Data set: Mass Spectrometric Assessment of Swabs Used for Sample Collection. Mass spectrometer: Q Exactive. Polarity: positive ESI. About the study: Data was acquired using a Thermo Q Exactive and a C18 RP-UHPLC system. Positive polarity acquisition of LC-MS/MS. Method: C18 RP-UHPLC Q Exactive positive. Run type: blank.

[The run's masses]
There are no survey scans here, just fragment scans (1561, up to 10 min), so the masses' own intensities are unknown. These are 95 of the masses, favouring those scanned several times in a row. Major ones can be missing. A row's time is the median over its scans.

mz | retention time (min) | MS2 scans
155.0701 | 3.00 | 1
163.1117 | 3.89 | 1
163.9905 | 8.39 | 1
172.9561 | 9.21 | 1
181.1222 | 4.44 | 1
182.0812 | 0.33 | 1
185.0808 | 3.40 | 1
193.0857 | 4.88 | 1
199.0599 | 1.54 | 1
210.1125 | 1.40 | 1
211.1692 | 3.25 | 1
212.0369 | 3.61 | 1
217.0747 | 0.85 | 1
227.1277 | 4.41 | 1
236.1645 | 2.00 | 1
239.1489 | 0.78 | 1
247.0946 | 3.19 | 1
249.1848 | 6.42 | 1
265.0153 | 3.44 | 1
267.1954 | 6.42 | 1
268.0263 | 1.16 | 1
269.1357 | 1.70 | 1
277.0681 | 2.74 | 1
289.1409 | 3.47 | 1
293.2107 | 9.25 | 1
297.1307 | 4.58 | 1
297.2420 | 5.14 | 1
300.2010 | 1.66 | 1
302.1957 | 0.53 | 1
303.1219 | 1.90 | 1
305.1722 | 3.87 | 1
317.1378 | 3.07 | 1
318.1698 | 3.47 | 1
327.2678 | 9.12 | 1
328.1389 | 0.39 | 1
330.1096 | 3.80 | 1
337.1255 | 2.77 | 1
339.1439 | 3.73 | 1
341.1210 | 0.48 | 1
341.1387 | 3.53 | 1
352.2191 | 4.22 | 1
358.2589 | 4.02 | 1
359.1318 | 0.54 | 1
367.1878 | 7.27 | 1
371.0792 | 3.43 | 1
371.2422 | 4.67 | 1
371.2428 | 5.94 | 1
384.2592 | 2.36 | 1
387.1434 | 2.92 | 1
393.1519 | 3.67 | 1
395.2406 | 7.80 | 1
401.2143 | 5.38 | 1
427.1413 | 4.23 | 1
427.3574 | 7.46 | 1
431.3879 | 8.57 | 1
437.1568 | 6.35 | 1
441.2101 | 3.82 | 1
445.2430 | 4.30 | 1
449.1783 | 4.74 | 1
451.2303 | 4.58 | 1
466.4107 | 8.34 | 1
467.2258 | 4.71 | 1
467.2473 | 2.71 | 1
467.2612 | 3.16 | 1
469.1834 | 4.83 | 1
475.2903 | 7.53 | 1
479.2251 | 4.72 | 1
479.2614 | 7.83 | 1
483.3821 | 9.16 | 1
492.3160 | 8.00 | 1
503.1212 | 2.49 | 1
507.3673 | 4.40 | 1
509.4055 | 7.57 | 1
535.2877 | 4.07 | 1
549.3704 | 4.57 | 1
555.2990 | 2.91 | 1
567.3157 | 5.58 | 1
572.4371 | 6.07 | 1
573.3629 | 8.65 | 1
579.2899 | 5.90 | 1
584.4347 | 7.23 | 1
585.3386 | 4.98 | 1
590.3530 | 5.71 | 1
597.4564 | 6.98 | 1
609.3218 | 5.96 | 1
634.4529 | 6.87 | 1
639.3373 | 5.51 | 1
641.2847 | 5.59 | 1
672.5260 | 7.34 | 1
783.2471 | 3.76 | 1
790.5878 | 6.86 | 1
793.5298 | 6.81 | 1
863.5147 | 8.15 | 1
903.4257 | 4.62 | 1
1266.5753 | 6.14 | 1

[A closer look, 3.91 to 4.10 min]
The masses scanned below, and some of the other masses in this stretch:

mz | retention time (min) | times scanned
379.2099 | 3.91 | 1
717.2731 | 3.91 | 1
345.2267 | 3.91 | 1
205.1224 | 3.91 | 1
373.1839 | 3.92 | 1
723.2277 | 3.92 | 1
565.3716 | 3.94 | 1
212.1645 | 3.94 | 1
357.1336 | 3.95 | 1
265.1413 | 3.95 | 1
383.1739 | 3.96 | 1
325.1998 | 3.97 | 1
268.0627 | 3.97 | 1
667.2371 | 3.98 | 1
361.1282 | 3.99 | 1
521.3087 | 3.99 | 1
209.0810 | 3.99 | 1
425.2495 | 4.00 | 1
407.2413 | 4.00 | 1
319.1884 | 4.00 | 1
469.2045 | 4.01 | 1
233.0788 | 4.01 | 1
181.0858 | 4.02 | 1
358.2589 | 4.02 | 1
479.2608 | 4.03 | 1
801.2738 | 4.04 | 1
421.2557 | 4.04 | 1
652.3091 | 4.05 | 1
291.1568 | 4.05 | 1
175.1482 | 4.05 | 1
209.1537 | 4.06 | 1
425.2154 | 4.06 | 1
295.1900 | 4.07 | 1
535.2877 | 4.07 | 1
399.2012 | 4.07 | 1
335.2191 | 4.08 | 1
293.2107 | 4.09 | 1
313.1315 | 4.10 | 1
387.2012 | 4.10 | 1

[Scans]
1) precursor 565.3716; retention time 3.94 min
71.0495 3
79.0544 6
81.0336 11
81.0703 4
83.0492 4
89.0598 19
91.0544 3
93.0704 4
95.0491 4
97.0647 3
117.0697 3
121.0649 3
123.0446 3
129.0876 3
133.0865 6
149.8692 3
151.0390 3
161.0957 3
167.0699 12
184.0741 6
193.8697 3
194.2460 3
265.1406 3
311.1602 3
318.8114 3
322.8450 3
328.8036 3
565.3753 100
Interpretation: Low-mass fragments fit 133.0865 C6H13O3+, 95.0491 C6H7O+, 89.0598 C4H9O2+, 81.0336 C5H5O+, 79.0544 C6H7+. Commonly read as 133.0865 (polyethylene glycol unit), 89.0598 (polyethylene glycol unit), though other structures fit. Formula candidates: C32H53O8+ 0.19. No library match.

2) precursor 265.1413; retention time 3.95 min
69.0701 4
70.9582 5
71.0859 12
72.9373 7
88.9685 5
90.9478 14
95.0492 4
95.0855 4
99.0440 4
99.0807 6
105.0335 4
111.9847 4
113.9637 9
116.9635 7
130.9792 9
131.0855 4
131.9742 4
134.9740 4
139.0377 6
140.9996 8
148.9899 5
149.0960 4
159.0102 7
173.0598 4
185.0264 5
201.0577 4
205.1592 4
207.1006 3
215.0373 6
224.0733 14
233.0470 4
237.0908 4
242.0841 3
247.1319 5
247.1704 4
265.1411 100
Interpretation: Precursor loses H2O to 247.1319. Best ion formula, uncertain: C13H22NaO4+. A better scan would help confirm this.

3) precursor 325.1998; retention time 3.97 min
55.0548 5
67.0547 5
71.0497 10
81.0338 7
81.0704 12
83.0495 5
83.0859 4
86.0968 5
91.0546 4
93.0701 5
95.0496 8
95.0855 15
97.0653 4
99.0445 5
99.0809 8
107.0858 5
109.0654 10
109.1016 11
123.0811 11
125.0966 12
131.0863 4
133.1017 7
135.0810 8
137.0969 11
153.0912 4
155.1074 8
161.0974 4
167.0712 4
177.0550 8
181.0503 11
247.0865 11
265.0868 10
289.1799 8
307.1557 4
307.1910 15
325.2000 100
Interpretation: Precursor loses 2 H2O to 289.1799. Low-mass fragments fit 125.0966 C8H13O+, 123.0811 C8H11O+, 109.1016 C8H13+, 95.0855 C7H11+, 81.0704 C6H9+. No formula scored well. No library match.

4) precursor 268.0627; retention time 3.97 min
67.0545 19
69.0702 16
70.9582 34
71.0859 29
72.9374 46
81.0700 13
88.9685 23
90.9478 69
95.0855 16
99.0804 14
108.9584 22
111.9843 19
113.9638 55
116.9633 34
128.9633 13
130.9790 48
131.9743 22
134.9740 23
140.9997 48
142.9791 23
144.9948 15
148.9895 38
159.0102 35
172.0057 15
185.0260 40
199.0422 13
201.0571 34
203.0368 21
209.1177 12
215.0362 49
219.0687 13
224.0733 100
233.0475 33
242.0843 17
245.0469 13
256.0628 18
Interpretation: Likely iron adduct ion: FeC11H18NO3+. (p = 0.88)

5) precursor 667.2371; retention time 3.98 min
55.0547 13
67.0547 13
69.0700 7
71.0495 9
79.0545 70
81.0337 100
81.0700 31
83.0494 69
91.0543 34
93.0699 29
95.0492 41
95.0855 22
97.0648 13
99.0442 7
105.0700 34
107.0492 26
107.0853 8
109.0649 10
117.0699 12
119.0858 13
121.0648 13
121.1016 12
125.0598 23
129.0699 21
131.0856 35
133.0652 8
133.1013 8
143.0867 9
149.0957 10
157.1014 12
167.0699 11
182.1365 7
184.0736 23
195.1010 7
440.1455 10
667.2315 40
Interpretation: Low-mass fragments fit 131.0856 C10H11+, 95.0492 C6H7O+, 83.0494 C5H7O+, 81.0337 C5H5O+, 79.0545 C6H7+. Formula candidates: C35H39O13+ 0.59. If right, neutral C35H38O13, [M+H]+. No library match.

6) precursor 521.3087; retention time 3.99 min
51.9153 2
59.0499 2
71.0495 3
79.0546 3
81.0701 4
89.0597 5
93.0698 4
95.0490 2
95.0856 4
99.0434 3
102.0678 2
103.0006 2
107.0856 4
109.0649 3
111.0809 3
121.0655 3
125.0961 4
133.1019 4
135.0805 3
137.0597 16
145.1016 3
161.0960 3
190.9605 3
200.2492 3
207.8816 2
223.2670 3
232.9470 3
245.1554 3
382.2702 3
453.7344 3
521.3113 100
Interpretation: Low-mass fragments fit 133.1019 C10H13+, 125.0961 C8H13O+, 107.0856 C8H11+, 95.0856 C7H11+, 89.0597 C4H9O2+. Commonly read as 89.0597 (polyethylene glycol unit), though other structures fit. Formula candidates: C27H46NaO8+ 0.12; C29H45O8+ 0.12. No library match.

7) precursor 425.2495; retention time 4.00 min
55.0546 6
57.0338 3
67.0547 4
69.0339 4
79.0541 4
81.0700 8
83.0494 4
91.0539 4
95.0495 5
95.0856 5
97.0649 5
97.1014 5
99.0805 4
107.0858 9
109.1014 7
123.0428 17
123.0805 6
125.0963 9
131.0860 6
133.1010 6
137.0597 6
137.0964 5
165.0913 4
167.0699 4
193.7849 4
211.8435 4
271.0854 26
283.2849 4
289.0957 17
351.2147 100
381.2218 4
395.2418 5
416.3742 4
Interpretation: Low-mass fragments fit 133.1010 C10H13+, 125.0963 C8H13O+, 109.1014 C8H13+, 107.0858 C8H11+, 81.0700 C6H9+. No formula scored well. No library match.

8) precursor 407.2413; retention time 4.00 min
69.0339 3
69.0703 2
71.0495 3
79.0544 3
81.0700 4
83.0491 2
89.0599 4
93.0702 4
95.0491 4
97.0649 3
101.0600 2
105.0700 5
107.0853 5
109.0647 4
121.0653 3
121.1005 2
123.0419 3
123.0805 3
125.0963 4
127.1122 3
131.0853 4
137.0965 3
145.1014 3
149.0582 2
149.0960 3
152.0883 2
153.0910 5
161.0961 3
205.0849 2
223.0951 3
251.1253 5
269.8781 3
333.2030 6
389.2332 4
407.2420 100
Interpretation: Fragments: 153.0910 C9H13O2+, 107.0853 C8H11+, 105.0700 C8H9+. Best ion formula, uncertain: C23H35O6+. (p = 0.60)

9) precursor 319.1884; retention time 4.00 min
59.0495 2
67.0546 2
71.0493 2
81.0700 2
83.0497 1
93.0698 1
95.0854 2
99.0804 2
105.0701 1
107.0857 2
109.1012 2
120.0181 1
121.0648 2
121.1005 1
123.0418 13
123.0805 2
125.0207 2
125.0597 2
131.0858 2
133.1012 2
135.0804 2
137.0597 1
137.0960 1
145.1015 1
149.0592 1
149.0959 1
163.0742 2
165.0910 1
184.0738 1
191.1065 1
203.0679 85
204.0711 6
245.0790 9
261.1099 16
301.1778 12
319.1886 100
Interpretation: Precursor loses H2O to 301.1778. No formula scored well. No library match.

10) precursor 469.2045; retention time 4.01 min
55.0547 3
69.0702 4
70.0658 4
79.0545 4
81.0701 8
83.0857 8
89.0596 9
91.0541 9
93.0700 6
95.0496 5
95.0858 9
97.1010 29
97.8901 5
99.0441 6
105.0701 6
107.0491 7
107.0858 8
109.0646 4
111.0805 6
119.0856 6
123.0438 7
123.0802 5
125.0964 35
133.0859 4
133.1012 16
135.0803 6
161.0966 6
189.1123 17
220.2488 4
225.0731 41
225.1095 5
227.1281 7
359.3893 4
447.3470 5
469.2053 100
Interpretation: Low-mass fragments fit 133.1012 C10H13+, 125.0964 C8H13O+, 97.1010 C7H13+, 95.0858 C7H11+, 89.0596 C4H9O2+. Commonly read as 89.0596 (polyethylene glycol unit), though other structures fit. No formula scored well. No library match.

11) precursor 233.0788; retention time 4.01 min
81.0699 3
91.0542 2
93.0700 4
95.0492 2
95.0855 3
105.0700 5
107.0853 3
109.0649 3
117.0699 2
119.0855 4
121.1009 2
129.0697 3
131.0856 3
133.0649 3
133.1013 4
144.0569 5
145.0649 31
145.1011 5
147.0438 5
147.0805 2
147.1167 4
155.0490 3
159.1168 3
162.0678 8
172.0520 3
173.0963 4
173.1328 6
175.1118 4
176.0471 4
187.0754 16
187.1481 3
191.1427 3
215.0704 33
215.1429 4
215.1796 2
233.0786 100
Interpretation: Best ion formula, uncertain: C11H14NaO4+. A better scan would help confirm this.

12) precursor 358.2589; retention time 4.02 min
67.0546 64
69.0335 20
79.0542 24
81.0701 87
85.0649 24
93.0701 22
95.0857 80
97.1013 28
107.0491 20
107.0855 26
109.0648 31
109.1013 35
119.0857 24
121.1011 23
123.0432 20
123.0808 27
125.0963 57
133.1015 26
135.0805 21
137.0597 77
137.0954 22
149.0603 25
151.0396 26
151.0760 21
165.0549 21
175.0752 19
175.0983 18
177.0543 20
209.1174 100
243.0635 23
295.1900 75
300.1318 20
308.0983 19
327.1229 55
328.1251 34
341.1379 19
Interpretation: Best ion formula, uncertain: C19H36NO5+. This spectrum alone may not be enough to confirm it. (p = 0.52)

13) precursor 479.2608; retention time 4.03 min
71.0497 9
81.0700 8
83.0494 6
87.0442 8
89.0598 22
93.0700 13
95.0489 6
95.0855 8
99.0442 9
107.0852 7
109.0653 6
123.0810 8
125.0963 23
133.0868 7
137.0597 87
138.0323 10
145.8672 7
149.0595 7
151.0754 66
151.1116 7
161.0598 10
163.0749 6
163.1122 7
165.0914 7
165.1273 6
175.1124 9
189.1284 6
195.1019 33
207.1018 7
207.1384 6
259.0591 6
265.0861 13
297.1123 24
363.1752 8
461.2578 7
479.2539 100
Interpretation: Low-mass fragments fit 125.0963 C8H13O+, 99.0442 C5H7O2+, 93.0700 C7H9+, 89.0598 C4H9O2+, 71.0497 C4H7O+. Commonly read as 89.0598 (polyethylene glycol unit), though other structures fit. No formula scored well. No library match.

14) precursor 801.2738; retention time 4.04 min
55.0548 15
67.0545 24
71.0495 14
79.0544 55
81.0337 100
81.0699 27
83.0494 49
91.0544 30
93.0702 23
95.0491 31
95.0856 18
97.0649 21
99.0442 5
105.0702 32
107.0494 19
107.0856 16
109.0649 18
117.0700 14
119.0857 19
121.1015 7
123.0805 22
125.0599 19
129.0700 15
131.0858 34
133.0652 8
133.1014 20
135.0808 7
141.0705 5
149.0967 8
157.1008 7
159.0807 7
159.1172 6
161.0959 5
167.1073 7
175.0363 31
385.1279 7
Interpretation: Low-mass fragments fit 131.0858 C10H11+, 105.0702 C8H9+, 83.0494 C5H7O+, 81.0337 C5H5O+, 79.0544 C6H7+. No formula scored well. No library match.

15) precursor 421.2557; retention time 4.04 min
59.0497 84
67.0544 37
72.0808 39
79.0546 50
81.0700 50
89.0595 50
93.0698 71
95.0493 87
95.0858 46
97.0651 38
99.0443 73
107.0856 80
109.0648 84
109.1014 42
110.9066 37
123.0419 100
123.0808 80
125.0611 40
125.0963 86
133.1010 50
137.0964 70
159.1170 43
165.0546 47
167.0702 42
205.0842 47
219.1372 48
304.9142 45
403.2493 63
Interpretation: Best ion formula, uncertain: C22H38NaO6+. (p = 0.57)

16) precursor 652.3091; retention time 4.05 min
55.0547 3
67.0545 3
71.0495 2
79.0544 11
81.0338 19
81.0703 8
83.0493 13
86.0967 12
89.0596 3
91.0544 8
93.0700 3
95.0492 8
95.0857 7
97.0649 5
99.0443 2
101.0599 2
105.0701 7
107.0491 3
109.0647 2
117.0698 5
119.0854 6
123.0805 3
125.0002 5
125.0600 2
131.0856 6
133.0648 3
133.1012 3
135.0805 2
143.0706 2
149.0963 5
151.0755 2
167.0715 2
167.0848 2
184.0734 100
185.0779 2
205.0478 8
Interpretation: Formula candidates: C29H51NO13P+ 0.72; C34H47NNaO10+ 0.19. Under C29H51NO13P+: assigned product ions: 184.0734 C5H15NO4P+, 86.0967 C5H12N+, 83.0493 C5H7O+, 81.0338 C5H5O+. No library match.

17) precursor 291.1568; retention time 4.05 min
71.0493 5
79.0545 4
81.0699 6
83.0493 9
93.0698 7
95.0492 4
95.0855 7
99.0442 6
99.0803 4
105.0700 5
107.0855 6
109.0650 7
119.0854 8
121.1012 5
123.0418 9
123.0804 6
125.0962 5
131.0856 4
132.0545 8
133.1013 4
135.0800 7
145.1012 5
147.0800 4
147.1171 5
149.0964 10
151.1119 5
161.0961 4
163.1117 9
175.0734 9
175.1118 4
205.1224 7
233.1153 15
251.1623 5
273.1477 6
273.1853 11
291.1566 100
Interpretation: Precursor loses H2O to 273.1477. Best ion formula, uncertain: C15H24NaO4+. (p = 0.54)

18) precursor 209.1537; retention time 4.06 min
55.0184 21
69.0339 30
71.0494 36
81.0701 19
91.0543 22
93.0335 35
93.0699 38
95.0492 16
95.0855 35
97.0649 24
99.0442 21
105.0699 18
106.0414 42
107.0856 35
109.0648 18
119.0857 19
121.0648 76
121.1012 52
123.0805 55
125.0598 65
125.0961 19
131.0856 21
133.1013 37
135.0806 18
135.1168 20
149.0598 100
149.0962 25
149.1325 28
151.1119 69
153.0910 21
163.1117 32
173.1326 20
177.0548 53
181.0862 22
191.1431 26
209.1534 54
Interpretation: Precursor loses H2O to 191.1431, C2H6O to 163.1117, C4H8 to 153.0910, C2H4O2 to 149.1325. Likely formula C13H20O2 ([M+H]+, ion C13H21O2+). (p = 0.91)

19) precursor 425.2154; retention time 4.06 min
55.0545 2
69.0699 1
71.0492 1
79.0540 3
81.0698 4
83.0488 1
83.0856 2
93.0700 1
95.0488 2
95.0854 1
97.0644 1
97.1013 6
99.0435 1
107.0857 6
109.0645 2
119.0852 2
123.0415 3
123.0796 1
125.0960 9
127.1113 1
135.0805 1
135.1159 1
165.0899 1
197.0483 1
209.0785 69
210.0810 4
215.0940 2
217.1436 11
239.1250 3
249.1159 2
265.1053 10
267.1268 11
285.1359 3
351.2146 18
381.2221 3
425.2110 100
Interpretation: Precursor loses C2H2O3 to 351.2146. Low-mass fragments fit 125.0960 C8H13O+, 107.0857 C8H11+, 97.1013 C7H13+, 81.0698 C6H9+. No formula scored well. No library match.

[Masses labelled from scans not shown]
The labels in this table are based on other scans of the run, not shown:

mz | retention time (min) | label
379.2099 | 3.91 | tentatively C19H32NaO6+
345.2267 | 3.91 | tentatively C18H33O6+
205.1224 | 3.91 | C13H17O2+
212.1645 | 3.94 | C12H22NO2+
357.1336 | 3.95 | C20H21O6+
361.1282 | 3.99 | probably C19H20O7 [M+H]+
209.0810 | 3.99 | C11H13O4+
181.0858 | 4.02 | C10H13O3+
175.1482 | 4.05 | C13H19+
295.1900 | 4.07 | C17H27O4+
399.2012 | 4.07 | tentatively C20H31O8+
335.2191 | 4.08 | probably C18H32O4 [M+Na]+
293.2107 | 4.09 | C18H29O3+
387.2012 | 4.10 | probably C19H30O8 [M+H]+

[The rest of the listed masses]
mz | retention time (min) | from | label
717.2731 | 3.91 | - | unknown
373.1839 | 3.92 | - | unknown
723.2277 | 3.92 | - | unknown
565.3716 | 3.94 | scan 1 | unknown
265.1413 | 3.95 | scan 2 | tentatively C13H22NaO4+
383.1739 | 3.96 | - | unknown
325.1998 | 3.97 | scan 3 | unknown
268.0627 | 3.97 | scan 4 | probably an iron adduct ion
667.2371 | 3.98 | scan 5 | unknown
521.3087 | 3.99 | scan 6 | unknown
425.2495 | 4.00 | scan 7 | unknown
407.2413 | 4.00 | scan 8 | tentatively C23H35O6+
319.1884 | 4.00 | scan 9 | unknown
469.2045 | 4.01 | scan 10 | unknown
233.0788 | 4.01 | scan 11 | tentatively C11H14NaO4+
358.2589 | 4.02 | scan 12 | tentatively C19H36NO5+
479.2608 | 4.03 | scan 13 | unknown
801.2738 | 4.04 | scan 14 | unknown
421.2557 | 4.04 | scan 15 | tentatively C22H38NaO6+
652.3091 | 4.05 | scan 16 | unknown
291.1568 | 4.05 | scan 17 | tentatively C15H24NaO4+
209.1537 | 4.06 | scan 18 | probably C13H20O2 [M+H]+
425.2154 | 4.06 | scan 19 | unknown
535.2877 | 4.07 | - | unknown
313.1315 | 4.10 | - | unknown